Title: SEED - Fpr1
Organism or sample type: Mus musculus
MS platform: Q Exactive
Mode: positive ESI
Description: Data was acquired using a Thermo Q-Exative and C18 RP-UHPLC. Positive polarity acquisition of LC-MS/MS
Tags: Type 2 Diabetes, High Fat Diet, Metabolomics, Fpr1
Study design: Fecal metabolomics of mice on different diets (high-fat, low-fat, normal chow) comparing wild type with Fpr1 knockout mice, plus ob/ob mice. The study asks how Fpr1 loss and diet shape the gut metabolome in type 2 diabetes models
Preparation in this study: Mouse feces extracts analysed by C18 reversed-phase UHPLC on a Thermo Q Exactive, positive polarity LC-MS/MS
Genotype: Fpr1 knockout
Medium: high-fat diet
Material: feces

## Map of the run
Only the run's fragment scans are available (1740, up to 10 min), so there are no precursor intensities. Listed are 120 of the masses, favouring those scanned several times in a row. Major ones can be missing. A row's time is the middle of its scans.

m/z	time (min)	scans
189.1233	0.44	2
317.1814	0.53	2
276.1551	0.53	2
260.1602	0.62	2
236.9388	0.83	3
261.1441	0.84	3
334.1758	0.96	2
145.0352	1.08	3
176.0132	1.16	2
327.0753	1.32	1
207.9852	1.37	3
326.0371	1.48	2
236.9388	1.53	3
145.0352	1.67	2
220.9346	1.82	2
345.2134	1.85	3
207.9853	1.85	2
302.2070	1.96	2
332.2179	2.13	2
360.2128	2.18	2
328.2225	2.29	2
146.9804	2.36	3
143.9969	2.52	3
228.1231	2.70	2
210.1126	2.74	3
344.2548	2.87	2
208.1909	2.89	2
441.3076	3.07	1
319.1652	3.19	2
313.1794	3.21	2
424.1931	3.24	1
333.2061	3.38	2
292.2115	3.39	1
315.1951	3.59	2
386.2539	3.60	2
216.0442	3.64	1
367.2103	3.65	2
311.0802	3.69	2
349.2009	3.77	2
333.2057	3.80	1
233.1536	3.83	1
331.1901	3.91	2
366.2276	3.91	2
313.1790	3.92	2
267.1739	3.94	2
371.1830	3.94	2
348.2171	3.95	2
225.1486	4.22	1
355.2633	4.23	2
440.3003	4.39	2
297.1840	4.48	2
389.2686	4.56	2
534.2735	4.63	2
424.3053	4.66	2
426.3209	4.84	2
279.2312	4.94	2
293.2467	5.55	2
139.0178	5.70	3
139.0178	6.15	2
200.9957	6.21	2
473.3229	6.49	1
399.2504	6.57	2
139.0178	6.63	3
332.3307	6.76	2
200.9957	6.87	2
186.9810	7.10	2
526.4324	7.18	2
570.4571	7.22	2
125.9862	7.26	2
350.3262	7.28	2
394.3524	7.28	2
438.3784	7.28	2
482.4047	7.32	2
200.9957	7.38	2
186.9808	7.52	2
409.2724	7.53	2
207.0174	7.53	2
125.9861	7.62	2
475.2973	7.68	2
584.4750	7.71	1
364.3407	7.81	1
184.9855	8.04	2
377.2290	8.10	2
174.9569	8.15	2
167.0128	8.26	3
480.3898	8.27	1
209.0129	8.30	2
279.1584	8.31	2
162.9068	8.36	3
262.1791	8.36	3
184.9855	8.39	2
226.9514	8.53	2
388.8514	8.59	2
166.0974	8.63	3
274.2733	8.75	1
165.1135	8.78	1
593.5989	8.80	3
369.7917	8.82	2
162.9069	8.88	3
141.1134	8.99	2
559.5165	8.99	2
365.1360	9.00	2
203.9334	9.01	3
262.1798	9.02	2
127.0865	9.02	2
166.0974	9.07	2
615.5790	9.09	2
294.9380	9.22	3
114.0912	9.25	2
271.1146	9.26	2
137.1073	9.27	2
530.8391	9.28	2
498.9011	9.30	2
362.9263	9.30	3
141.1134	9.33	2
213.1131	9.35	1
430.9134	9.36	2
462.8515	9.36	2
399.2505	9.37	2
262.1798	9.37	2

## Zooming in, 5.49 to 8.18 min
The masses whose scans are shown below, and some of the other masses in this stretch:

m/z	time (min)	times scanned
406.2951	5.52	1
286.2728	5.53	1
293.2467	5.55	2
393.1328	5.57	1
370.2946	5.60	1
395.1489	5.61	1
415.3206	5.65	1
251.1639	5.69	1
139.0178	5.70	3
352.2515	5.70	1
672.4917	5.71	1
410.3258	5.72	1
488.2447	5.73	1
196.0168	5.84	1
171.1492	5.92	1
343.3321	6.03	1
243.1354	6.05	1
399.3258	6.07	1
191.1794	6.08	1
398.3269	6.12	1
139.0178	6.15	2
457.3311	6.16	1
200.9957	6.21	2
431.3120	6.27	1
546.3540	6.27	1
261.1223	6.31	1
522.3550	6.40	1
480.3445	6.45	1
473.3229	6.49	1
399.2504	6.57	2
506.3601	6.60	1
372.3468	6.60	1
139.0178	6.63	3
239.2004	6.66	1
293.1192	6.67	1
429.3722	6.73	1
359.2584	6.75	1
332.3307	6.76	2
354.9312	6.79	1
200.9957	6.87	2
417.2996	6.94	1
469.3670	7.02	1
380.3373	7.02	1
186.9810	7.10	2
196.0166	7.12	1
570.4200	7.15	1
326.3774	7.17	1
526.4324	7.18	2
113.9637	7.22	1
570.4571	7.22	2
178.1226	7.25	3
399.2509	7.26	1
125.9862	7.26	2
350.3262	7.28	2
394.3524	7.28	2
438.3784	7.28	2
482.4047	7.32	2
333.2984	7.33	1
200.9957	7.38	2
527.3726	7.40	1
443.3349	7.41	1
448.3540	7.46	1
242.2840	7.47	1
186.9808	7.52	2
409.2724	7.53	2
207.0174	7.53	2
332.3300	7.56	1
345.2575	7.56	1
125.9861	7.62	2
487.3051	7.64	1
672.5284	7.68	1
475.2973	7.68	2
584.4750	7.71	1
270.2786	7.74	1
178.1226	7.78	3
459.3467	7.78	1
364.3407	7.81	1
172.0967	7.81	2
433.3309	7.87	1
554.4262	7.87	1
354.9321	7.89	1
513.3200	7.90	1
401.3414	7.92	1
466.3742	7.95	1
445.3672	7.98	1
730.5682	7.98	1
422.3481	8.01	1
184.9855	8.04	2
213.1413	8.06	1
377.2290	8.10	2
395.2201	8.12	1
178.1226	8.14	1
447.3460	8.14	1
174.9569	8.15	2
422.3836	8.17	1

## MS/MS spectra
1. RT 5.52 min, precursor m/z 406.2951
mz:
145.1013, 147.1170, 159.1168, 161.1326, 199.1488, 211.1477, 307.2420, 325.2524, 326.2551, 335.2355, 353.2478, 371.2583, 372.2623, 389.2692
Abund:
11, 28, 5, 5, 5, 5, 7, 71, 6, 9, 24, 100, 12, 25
Ion C24H40NO4+, likely [M+NH4]+ of C24H36O4; structure open.
Peak assignments:
- m/z 389.2692 C24H37O4+ loss of NH3
- m/z 371.2583 C24H35O3+ loss of H2O + NH3
- m/z 353.2478 C24H33O2+ loss of 2 H2O + NH3
- m/z 325.2524 C23H33O+
- m/z 307.2420 C23H31+
- m/z 211.1477 C16H19+
- m/z 199.1488 C15H19+
- m/z 161.1326 C12H17+
- m/z 159.1168 C12H15+
- m/z 147.1170 C11H15+
- m/z 145.1013 C11H13+
Ranked candidates for C24H36O4 [M+NH4]+:
- 3,12-Diketocholanic acid, CC(CCC(=O)O)C1CCC2C3CCC4CC(=O)CCC4(C)C3CC(=O)C12C 0.45
- 3,7-Diketocholanic acid, CC(CCC(=O)O)C1CCC2C3C(=O)CC4CC(=O)CCC4(C)C3CCC12C 0.07
- other 0.48

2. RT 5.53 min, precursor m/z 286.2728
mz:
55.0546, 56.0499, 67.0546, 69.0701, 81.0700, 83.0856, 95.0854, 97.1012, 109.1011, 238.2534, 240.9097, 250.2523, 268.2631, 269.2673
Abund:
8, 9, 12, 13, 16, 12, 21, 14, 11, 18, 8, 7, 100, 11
Ion C17H36NO2+, likely [M+H]+ of C17H35NO2; structure open. Likely class: Organooxygen compounds.
Peak assignments:
- m/z 268.2631 C17H34NO+ loss of H2O
- m/z 250.2523 C17H32N+ loss of 2 H2O
- m/z 238.2534 C16H32N+ loss of CH4O2
- m/z 109.1011 C8H13+
- m/z 97.1012 C7H13+
- m/z 95.0854 C7H11+
- m/z 83.0856 C6H11+
- m/z 81.0700 C6H9+
- m/z 69.0701 C5H9+
- m/z 67.0546 C5H7+
- m/z 56.0499 C3H6N+
- m/z 55.0546 C4H7+

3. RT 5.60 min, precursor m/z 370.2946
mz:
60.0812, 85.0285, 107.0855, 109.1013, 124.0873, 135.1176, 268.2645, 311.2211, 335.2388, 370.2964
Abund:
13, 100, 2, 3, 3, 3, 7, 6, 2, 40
Fragments are those of a acylcarnitine. Mass fits CAR 14:1, C21H39NO4, as [M+H]+.
Peak assignments:
- m/z 370.2964 C21H40NO4+ precursor
- m/z 311.2211 C18H31O4+ loss of C3H9N
- m/z 268.2645 C17H34NO+
- m/z 85.0285 C4H5O2+
- m/z 60.0812 C3H10N+

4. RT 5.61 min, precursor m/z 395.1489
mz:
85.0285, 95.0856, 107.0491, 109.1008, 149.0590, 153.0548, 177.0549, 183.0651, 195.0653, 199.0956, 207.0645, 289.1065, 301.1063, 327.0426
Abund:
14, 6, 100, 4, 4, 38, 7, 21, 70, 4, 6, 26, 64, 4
Composition C23H23O6+; not identified further. Likely class: Diarylheptanoids.
Peak assignments:
- m/z 301.1063 C17H17O5+ loss of C6H6O
- m/z 289.1065 C16H17O5+
- m/z 207.0645 C11H11O4+
- m/z 195.0653 C10H11O4+
- m/z 183.0651 C9H11O4+
- m/z 177.0549 C10H9O3+
- m/z 153.0548 C8H9O3+
- m/z 149.0590 C9H9O2+
- m/z 107.0491 C7H7O+
- m/z 95.0856 C7H11+
- m/z 85.0285 C4H5O2+

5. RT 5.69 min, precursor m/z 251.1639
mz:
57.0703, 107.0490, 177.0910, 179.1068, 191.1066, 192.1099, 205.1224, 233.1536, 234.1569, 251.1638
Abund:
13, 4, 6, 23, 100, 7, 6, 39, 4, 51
Ion C15H23O3+, likely [M+H]+ of C15H22O3; structure open.
Peak assignments:
- m/z 251.1638 C15H23O3+ precursor
- m/z 233.1536 C15H21O2+ loss of H2O
- m/z 205.1224 C13H17O2+ loss of C2H6O
- m/z 191.1066 C12H15O2+ loss of C3H8O
- m/z 179.1068 C11H15O2+ loss of C4H8O
- m/z 177.0910 C11H13O2+ loss of C4H10O
- m/z 57.0703 C4H9+

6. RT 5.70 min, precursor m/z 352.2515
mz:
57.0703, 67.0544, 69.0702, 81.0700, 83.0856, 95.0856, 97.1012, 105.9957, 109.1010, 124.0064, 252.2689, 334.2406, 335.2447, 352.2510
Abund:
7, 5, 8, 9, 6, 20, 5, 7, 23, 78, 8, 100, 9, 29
Ion C17H38NO4S+, likely [M+H]+ of C17H37NO4S; structure open.
Peak assignments:
- m/z 352.2510 C17H38NO4S+ precursor
- m/z 334.2406 C17H36NO3S+ loss of H2O
- m/z 252.2689 C17H34N+
- m/z 124.0064 C2H6NO3S+
- m/z 109.1010 C8H13+
- m/z 105.9957 C2H4NO2S+
- m/z 97.1012 C7H13+
- m/z 95.0856 C7H11+
- m/z 83.0856 C6H11+
- m/z 81.0700 C6H9+
- m/z 69.0702 C5H9+
- m/z 67.0544 C5H7+
- m/z 57.0703 C4H9+

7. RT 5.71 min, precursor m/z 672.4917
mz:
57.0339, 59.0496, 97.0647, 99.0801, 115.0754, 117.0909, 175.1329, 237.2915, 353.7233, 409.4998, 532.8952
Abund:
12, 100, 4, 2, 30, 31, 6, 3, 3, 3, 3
Ion C33H70NO12+, likely [M+NH4]+ of C33H66O12; structure open.
Peak assignments:
- m/z 175.1329 C9H19O3+
- m/z 117.0909 C6H13O2+
- m/z 115.0754 C6H11O2+
- m/z 97.0647 C6H9O+
- m/z 59.0496 C3H7O+
- m/z 57.0339 C3H5O+
Ranked candidates for C33H66O12 [M+NH4]+:
- CC(O)COC(C)COC(C)COC(C)COC(C)COC(C)COC(C)COC(C)COC(C)COC(C)COCC1CO1 (in silico) 0.08
- CC(CO)OCC(C)OCC(C)OCC(C)OCC(C)OCC(C)OCC(C)OCC(C)OCC(C)OCC(C)OCC1CO1 (in silico) 0.03
- other 0.89

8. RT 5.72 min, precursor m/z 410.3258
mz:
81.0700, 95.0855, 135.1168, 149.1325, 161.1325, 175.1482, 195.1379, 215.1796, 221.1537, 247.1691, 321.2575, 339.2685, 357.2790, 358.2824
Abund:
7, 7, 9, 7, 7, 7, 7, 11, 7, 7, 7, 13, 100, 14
Deoxycholic acid, C24H40O4, [M+NH4]+, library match (level 2). SMILES C(=O)(O)CCC(C)C1CCC2C3CCC4CC(O)CCC4(C)C3CC(O)C12C Ambiguous: ChenoDeoxyCholic acid (CC(CCC(=O)O)C1CCC2C3C(O)CC4CC(O)CCC4(C)C3CCC12C) fits too.
Peak assignments:
- m/z 357.2790 C24H37O2+ loss of 2 H2O + NH3
- m/z 339.2685 C24H35O+
- m/z 321.2575 C24H33+
- m/z 221.1537 C14H21O2+
- m/z 215.1796 C16H23+
- m/z 195.1379 C12H19O2+
- m/z 175.1482 C13H19+
- m/z 161.1325 C12H17+
- m/z 149.1325 C11H17+
- m/z 135.1168 C10H15+
- m/z 95.0855 C7H11+
- m/z 81.0700 C6H9+

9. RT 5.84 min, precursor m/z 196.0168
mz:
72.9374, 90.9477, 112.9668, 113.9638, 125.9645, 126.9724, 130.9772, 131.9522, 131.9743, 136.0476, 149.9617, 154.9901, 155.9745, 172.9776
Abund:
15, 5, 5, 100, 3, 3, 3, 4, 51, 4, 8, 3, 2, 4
Reads as inorganic or metal-containing ion.

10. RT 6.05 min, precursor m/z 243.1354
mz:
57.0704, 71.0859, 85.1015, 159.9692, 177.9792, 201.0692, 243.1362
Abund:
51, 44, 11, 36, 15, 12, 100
By mass alone: 85.1015 C6H13+, 71.0859 C5H11+, 57.0704 C4H9+.

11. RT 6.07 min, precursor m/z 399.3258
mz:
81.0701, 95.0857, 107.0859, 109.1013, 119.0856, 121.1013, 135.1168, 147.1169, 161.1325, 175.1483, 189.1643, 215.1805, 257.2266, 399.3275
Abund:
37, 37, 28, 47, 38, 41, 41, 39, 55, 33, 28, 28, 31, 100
Ion C27H43O2+, likely [M+H-2H2O]+ of C27H46O4; structure open.
Peak assignments:
- m/z 399.3275 C27H43O2+ precursor
- m/z 257.2266 C19H29+
- m/z 189.1643 C14H21+
- m/z 175.1483 C13H19+
- m/z 161.1325 C12H17+
- m/z 147.1169 C11H15+
- m/z 135.1168 C10H15+
- m/z 121.1013 C9H13+
- m/z 119.0856 C9H11+
- m/z 109.1013 C8H13+
- m/z 107.0859 C8H11+
- m/z 95.0857 C7H11+
- m/z 81.0701 C6H9+
Ranked candidates:
- 3beta,7beta-Dihydroxy-5beta-cholestan-26-oic acid, CC(CCCC(C)C1CCC2C3C(O)CC4CC(O)CCC4(C)C3CCC12C)C(=O)O as [M+H-2H2O]+ 0.21
- 3-hydroxy-5-cholestenoic acid, CC(CCCC(C)C1CCC2C3CC=C4CC(O)CCC4(C)C3CCC12C)C(=O)O as [M+H-H2O]+ 0.20
- other 0.59

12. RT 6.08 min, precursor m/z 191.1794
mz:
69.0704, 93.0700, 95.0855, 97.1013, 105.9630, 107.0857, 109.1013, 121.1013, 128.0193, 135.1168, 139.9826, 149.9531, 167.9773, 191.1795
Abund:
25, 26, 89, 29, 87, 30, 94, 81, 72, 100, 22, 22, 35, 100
Composition C14H23+; not identified further.
Peak assignments:
- m/z 191.1795 C14H23+ precursor
- m/z 135.1168 C10H15+ loss of C4H8
- m/z 121.1013 C9H13+ loss of C5H10
- m/z 109.1013 C8H13+ loss of C6H10
- m/z 107.0857 C8H11+ loss of C6H12
- m/z 97.1013 C7H13+ loss of C7H10
- m/z 95.0855 C7H11+ loss of C7H12
- m/z 93.0700 C7H9+ loss of C7H14
- m/z 69.0704 C5H9+

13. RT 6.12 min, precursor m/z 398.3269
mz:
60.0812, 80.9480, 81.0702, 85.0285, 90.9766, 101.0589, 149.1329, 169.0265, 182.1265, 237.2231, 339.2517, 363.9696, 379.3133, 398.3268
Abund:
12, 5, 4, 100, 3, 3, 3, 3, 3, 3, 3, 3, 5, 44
Fragments are those of a acylcarnitine. Mass fits CAR 16:1, C23H43NO4, as [M+H]+. Double-bond position and branching are not determined.
Peak assignments:
- m/z 398.3268 C23H44NO4+ precursor
- m/z 85.0285 C4H5O2+
- m/z 81.0702 C6H9+
- m/z 60.0812 C3H10N+

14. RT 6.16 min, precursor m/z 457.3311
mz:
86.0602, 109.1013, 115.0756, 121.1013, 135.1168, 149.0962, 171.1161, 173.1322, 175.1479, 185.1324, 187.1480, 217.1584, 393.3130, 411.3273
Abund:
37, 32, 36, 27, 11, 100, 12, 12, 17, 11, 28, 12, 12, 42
Ion C29H45O4+, likely [M+H]+ of C29H44O4; structure open.
Peak assignments:
- m/z 411.3273 C28H43O2+ loss of CH2O2
- m/z 217.1584 C15H21O+
- m/z 187.1480 C14H19+
- m/z 185.1324 C14H17+
- m/z 175.1479 C13H19+
- m/z 173.1322 C13H17+
- m/z 171.1161 C13H15+
- m/z 149.0962 C10H13O+
- m/z 135.1168 C10H15+
- m/z 121.1013 C9H13+
- m/z 115.0756 C6H11O2+
- m/z 109.1013 C8H13+
Ranked candidates for C29H44O4 [M+H]+:
- 30-Norhederagenin, C=C1CCC2(C(=O)O)CCC3(C)C(=CCC4C5(C)CCC(O)C(C)(CO)C5CCC43C)C2C1 0.11
- CC(C)=CCCC1=C2C(CC3(C)C2CC(O)C2C4(C)CCC(O)C(C)C4CCC23C)OC1=O 0.04
- other 0.85

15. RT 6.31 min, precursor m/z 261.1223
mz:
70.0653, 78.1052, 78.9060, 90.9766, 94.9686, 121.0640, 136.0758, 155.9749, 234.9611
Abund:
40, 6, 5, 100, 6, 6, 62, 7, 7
By mass alone: 136.0758 C8H10NO+, 70.0653 C4H8N+.

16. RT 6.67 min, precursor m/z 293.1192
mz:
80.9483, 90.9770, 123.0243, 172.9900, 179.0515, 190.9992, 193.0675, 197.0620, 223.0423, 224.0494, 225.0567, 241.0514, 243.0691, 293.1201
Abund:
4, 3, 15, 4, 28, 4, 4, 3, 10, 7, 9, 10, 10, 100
Precursor loses C5H8 to 225.0567.

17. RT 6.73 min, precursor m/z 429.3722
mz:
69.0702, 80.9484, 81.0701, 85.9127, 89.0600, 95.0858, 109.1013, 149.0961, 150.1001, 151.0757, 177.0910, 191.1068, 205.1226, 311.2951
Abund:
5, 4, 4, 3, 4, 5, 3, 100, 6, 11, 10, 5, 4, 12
Composition C29H49O2+; not identified further. This scan alone may not settle the call.
Peak assignments:
- m/z 311.2951 C20H39O2+
- m/z 205.1226 C13H17O2+
- m/z 191.1068 C12H15O2+
- m/z 177.0910 C11H13O2+
- m/z 151.0757 C9H11O2+
- m/z 149.0961 C10H13O+
- m/z 95.0858 C7H11+
- m/z 81.0701 C6H9+
- m/z 69.0702 C5H9+

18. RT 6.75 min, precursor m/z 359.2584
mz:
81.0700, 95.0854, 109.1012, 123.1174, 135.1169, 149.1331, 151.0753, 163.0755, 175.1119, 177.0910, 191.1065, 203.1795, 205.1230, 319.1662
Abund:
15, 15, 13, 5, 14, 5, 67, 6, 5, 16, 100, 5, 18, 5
Ion formula probably C23H35O3+.
Peak assignments:
- m/z 205.1230 C13H17O2+
- m/z 203.1795 C15H23+
- m/z 191.1065 C12H15O2+
- m/z 177.0910 C11H13O2+
- m/z 175.1119 C12H15O+
- m/z 163.0755 C10H11O2+
- m/z 151.0753 C9H11O2+
- m/z 149.1331 C11H17+
- m/z 135.1169 C10H15+
- m/z 123.1174 C9H15+
- m/z 109.1012 C8H13+
- m/z 95.0854 C7H11+
- m/z 81.0700 C6H9+

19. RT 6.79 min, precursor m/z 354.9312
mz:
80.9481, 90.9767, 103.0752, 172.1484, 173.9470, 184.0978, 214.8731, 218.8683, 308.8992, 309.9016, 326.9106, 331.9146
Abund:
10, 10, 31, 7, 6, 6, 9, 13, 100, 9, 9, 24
Reads as inorganic or metal-containing ion.

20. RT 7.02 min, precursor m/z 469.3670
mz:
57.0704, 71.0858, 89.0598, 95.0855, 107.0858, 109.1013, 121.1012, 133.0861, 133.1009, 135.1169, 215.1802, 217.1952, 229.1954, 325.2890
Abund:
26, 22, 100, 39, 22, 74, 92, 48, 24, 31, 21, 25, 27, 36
Ion C31H49O3+, likely [M+H]+ of C31H48O3; structure open.
Peak assignments:
- m/z 325.2890 C24H37+
- m/z 229.1954 C17H25+
- m/z 217.1952 C16H25+
- m/z 215.1802 C16H23+
- m/z 135.1169 C10H15+
- m/z 133.1009 C10H13+
- m/z 121.1012 C9H13+
- m/z 109.1013 C8H13+
- m/z 107.0858 C8H11+
- m/z 95.0855 C7H11+
- m/z 71.0858 C5H11+
- m/z 57.0704 C4H9+

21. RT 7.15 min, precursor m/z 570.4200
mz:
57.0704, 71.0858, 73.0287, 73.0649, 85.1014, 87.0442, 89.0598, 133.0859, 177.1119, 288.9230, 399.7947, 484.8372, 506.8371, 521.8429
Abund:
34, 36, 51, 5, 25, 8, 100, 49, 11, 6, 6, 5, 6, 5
Ion C28H60NO10+, likely [M+NH4]+ of C28H56O10; structure open.
Peak assignments:
- m/z 177.1119 C8H17O4+
- m/z 133.0859 C6H13O3+
- m/z 89.0598 C4H9O2+
- m/z 87.0442 C4H7O2+
- m/z 85.1014 C6H13+
- m/z 73.0649 C4H9O+
- m/z 73.0287 C3H5O2+
- m/z 71.0858 C5H11+
- m/z 57.0704 C4H9+
Ranked candidates for C28H56O10 [M+NH4]+:
- CCCCCCCCCCCC(=O)OCCOCCOCCOCCOCCOCCOCCOCCO 0.25
- other 0.75

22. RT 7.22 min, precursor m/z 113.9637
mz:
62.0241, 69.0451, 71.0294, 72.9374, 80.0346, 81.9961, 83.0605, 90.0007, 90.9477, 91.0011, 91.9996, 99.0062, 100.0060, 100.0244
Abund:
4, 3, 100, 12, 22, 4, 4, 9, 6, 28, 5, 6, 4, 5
Likely iron adduct ion: FeC2H4NO+. This scan alone may not settle the call.

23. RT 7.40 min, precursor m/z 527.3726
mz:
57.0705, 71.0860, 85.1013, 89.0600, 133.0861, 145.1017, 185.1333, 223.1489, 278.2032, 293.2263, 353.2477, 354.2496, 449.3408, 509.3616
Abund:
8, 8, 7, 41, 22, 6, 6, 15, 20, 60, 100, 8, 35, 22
Likely dehydropachymic acid, C=C(CCC(C(=O)O)C1C(O)CC2(C)C3=CCC4C(C)(CCC(OC(C)=O)C4(C)C)C3=CCC12C)C(C)C (C33H50O5, [M+H]+).
Peak assignments:
- m/z 509.3616 C33H49O4+ loss of H2O
- m/z 449.3408 C31H45O2+ loss of C2H6O3
- m/z 353.2477 C24H33O2+
- m/z 293.2263 C22H29+
- m/z 278.2032 C21H26+•
- m/z 223.1489 C17H19+
- m/z 185.1333 C14H17+
- m/z 145.1017 C11H13+
- m/z 85.1013 C6H13+
- m/z 71.0860 C5H11+
- m/z 57.0705 C4H9+
Ranked candidates for C33H50O5 [M+H]+:
- dehydropachymic acid, C=C(CCC(C(=O)O)C1C(O)CC2(C)C3=CCC4C(C)(CCC(OC(C)=O)C4(C)C)C3=CCC12C)C(C)C 0.76
- 15alpha-acetyl-dehydrosulphurenic acid,, C=C(CCC(C(=O)O)C1CC(OC(C)=O)C2(C)C3=CCC4C(C)(CCC(O)C4(C)C)C3=CCC12C)C(C)C 0.05
- other 0.19

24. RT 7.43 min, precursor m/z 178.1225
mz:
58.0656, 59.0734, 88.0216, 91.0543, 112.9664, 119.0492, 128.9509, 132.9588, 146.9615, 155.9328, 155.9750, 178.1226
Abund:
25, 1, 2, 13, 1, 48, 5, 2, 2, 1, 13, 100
Composition C11H16NO+; not identified further.
Peak assignments:
- m/z 178.1226 C11H16NO+ precursor
- m/z 119.0492 C8H7O+ loss of C3H9N
- m/z 91.0543 C7H7+ loss of C4H9NO
- m/z 58.0656 C3H8N+
Ranked candidates for C11H16NO [M]+:
- (2-formylphenyl)methyl-trimethylazanium, C[N+](C)(C)Cc1ccccc1C=O 0.28
- trimethyl(phenacyl)azanium, C[N+](C)(C)CC(=O)c1ccccc1 0.17
- (3-formylphenyl)methyl-trimethylazanium, C[N+](C)(C)Cc1cccc(C=O)c1 0.11
- (4-formylphenyl)methyl-trimethylazanium, C[N+](C)(C)Cc1ccc(C=O)cc1 0.07
- other 0.37

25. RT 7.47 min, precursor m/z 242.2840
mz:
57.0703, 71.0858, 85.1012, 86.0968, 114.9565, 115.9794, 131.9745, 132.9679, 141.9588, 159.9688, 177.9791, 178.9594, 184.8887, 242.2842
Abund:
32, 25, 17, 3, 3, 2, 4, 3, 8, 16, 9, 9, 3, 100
Composition C16H36N+; not identified further.
Peak assignments:
- m/z 242.2842 C16H36N+ precursor
- m/z 86.0968 C5H12N+
- m/z 85.1012 C6H13+
- m/z 71.0858 C5H11+
- m/z 57.0703 C4H9+

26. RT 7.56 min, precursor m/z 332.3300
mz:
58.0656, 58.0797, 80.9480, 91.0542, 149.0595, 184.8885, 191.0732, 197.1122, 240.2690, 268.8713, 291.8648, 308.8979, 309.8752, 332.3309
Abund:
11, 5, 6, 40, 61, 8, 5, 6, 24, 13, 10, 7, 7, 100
[M]+ of C23H42N: Benzyl-dimethyl-tetradecylammonium, CCCCCCCCCCCCCC[N+](C)(C)Cc1ccccc1, or an isomer much like it.

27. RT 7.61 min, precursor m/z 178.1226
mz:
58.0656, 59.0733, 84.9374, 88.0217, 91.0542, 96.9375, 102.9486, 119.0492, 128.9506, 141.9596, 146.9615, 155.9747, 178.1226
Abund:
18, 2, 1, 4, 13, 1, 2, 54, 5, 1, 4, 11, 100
Composition C11H16NO+; not identified further.
Peak assignments:
- m/z 178.1226 C11H16NO+ precursor
- m/z 119.0492 C8H7O+ loss of C3H9N
- m/z 91.0542 C7H7+ loss of C4H9NO
- m/z 58.0656 C3H8N+
Ranked candidates for C11H16NO [M]+:
- (3-formylphenyl)methyl-trimethylazanium, C[N+](C)(C)Cc1cccc(C=O)c1 0.34
- (2-formylphenyl)methyl-trimethylazanium, C[N+](C)(C)Cc1ccccc1C=O 0.27
- trimethyl(phenacyl)azanium, C[N+](C)(C)CC(=O)c1ccccc1 0.16
- (4-formylphenyl)methyl-trimethylazanium, C[N+](C)(C)Cc1ccc(C=O)cc1 0.04
- other 0.19

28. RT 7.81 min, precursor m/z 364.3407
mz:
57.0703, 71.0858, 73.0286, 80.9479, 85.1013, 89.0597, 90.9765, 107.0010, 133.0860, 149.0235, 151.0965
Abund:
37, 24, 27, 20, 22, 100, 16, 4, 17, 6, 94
[M+NH4]+ of C20H42O4; probably 2-[2-(2-tetradecoxyethoxy)ethoxy]ethanol, CCCCCCCCCCCCCCOCCOCCOCCO or a near isomer.
Peak assignments:
- m/z 151.0965 C6H15O4+
- m/z 85.1013 C6H13+
- m/z 73.0286 C3H5O2+
- m/z 71.0858 C5H11+
- m/z 57.0703 C4H9+

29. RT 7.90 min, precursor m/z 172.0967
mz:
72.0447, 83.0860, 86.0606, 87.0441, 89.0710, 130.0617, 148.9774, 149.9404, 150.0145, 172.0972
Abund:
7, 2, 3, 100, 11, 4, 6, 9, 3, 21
Composition C8H14NO3+; not identified further.
Peak assignments:
- m/z 172.0972 C8H14NO3+ precursor
- m/z 87.0441 C4H7O2+ loss of C4H7NO
- m/z 72.0447 C3H6NO+

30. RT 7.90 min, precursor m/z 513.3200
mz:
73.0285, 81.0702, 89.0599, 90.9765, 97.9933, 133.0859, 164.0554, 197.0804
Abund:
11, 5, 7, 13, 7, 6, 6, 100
Ion formula probably C31H45O6+. This scan alone may not settle the call.
Peak assignments:
- m/z 197.0804 C10H13O4+
- m/z 81.0702 C6H9+
- m/z 73.0285 C3H5O2+

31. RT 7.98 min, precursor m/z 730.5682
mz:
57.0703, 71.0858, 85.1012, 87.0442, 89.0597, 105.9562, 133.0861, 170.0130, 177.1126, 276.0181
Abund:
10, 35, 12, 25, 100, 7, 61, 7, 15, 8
Tentatively CCCCCCCCCCCCCCCOCCOCCOCCOCCOCCOCCOCCOCCOCCOCCOCCO or a related isomer (C37H76O12, [M+NH4]+).
Peak assignments:
- m/z 177.1126 C8H17O4+
- m/z 133.0861 C6H13O3+
- m/z 89.0597 C4H9O2+
- m/z 87.0442 C4H7O2+
- m/z 85.1012 C6H13+
- m/z 71.0858 C5H11+
- m/z 57.0703 C4H9+

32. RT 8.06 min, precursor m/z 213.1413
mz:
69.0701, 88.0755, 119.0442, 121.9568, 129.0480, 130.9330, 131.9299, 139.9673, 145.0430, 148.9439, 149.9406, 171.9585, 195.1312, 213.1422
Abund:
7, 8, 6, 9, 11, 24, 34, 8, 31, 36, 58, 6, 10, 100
Precursor loses H2O to 195.1312. By mass alone: 69.0701 C5H9+.

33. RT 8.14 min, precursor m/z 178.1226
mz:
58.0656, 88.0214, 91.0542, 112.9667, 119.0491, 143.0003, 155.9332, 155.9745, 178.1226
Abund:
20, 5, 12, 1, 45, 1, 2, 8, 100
Composition C11H16NO+; not identified further.
Peak assignments:
- m/z 178.1226 C11H16NO+ precursor
- m/z 119.0491 C8H7O+ loss of C3H9N
- m/z 91.0542 C7H7+ loss of C4H9NO
- m/z 58.0656 C3H8N+
Ranked candidates for C11H16NO [M]+:
- (3-formylphenyl)methyl-trimethylazanium, C[N+](C)(C)Cc1cccc(C=O)c1 0.34
- (2-formylphenyl)methyl-trimethylazanium, C[N+](C)(C)Cc1ccccc1C=O 0.27
- trimethyl(phenacyl)azanium, C[N+](C)(C)CC(=O)c1ccccc1 0.16
- (4-formylphenyl)methyl-trimethylazanium, C[N+](C)(C)Cc1ccc(C=O)cc1 0.04
- other 0.19

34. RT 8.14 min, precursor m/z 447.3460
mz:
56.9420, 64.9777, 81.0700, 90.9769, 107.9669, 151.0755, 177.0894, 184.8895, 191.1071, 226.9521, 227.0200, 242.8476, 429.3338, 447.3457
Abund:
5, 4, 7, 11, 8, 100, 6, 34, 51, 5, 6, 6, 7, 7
Ion C28H47O4+, likely [M+H]+ of C28H46O4; structure open.
Peak assignments:
- m/z 447.3457 C28H47O4+ precursor
- m/z 191.1071 C12H15O2+
- m/z 151.0755 C9H11O2+
- m/z 81.0700 C6H9+
Ranked candidates for C28H46O4 [M+H]+:
- 13'-Carboxy-gamma-tocopherol, Cc1c(O)cc2c(c1C)OC(C)(CCCC(C)CCCC(C)CCCC(C)C(=O)O)CC2 0.41
- COc1cc(C)c2c(c1)CCC(C)(CCCC(C)CCCC(C)CCCC(C)C(=O)O)O2 0.06
- CC1=C(C)C(=O)C(CCC(C)CCCC(C)CCCC(C)CCCC(C)C(=O)O)=CC1=O 0.06
- other 0.47

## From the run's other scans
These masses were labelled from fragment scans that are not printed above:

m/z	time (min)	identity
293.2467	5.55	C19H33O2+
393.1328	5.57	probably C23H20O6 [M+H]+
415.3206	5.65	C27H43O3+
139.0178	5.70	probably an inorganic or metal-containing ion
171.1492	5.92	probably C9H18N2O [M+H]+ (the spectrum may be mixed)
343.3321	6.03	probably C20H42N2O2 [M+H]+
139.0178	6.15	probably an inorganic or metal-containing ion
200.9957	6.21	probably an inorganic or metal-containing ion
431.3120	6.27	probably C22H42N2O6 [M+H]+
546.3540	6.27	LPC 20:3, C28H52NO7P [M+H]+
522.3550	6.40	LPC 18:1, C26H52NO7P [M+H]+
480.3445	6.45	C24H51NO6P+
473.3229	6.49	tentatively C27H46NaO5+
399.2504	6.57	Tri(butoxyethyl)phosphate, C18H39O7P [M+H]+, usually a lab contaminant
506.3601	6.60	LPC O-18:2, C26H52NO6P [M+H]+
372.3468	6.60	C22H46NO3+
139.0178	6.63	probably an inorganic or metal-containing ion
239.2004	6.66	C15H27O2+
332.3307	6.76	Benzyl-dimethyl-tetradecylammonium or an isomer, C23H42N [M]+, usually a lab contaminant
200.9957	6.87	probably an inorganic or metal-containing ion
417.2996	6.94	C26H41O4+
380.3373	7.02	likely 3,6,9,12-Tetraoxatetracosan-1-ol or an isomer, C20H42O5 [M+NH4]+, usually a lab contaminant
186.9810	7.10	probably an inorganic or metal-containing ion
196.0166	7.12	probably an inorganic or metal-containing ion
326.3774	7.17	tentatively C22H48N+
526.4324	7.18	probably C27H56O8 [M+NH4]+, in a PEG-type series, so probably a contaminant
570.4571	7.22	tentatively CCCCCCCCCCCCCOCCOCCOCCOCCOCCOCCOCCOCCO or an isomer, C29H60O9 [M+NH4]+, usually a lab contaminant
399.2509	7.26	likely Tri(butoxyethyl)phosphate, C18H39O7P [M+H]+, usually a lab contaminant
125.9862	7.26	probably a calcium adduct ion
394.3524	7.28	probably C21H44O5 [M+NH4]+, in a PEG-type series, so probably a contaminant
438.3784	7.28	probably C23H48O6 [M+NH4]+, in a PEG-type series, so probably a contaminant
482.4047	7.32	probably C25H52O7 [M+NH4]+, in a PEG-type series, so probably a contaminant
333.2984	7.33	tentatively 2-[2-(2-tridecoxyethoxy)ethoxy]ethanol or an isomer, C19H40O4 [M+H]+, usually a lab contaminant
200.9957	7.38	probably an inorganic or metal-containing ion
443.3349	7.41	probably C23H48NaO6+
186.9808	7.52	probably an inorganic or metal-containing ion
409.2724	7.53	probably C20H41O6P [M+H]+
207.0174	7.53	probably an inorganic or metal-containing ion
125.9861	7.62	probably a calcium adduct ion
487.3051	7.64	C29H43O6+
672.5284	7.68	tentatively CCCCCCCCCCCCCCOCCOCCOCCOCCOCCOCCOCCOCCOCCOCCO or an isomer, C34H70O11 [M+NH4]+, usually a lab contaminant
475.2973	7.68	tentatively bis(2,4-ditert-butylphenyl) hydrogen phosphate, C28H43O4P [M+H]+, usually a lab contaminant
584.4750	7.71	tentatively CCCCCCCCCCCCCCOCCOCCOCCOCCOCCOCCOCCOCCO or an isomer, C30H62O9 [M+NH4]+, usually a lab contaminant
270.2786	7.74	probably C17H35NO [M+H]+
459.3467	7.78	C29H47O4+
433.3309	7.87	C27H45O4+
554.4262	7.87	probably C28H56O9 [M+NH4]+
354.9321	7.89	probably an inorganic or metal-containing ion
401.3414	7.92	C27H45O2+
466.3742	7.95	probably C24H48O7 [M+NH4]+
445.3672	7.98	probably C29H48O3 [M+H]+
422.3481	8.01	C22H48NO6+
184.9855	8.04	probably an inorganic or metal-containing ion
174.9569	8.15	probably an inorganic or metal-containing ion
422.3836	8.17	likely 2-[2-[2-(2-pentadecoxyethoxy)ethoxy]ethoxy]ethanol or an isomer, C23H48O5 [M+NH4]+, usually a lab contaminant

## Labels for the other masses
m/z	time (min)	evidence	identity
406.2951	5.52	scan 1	probably C24H36O4 [M+NH4]+
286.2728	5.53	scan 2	probably C17H35NO2 [M+H]+
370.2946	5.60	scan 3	CAR 14:1, C21H39NO4 [M+H]+
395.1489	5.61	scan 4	C23H23O6+
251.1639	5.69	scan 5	probably C15H22O3 [M+H]+
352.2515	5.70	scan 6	probably C17H37NO4S [M+H]+
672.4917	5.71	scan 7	probably C33H66O12 [M+NH4]+
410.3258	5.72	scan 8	putatively Deoxycholic acid or an isomer, C24H40O4 [M+NH4]+
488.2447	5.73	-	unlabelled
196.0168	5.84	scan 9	probably an inorganic or metal-containing ion
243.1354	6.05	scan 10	unlabelled
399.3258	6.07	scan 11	probably C27H46O4 [M+H-2H2O]+
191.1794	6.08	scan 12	C14H23+
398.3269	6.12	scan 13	CAR 16:1, C23H43NO4 [M+H]+
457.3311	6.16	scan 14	probably C29H44O4 [M+H]+
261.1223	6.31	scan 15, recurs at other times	unlabelled (perhaps background, or a peak's tail)
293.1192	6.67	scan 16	unlabelled
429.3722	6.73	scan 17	probably C29H49O2+
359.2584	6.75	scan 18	tentatively C23H35O3+
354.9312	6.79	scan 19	probably an inorganic or metal-containing ion
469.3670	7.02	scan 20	probably C31H48O3 [M+H]+
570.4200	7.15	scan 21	probably C28H56O10 [M+NH4]+
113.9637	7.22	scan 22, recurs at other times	probably an iron adduct ion (perhaps background, or a peak's tail)
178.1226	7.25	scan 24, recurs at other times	C11H16NO+ (perhaps background, or a peak's tail)
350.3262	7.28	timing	probably [M+NH4]+ of the molecule that gives 333.2984 (tentatively 2-[2-(2-tridecoxyethoxy)ethoxy]ethanol or an isomer), usually a lab contaminant
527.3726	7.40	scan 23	likely dehydropachymic acid, C33H50O5 [M+H]+
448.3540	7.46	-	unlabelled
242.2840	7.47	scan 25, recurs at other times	C16H36N+ (perhaps background, or a peak's tail)
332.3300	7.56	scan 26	likely Benzyl-dimethyl-tetradecylammonium or an isomer, C23H42N [M]+, usually a lab contaminant
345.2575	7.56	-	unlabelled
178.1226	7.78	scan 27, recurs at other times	C11H16NO+ (perhaps background, or a peak's tail)
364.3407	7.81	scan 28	likely 2-[2-(2-tetradecoxyethoxy)ethoxy]ethanol or an isomer, C20H42O4 [M+NH4]+, usually a lab contaminant
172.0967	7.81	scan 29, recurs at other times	C8H14NO3+ (perhaps background, or a peak's tail)
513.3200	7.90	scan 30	tentatively C31H45O6+
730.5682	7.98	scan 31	tentatively CCCCCCCCCCCCCCCOCCOCCOCCOCCOCCOCCOCCOCCOCCOCCOCCO or an isomer, C37H76O12 [M+NH4]+, usually a lab contaminant
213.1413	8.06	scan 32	unlabelled
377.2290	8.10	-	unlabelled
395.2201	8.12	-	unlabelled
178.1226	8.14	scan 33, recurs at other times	C11H16NO+ (perhaps background, or a peak's tail)
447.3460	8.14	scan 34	probably C28H46O4 [M+H]+

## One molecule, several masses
- At 7.33 min, 2 masses probably come from one molecule, tentatively 2-[2-(2-tridecoxyethoxy)ethoxy]ethanol or an isomer (C19H40O4), usually a lab contaminant: 333.2984 [M+H]+ and 350.3262 [M+NH4]+.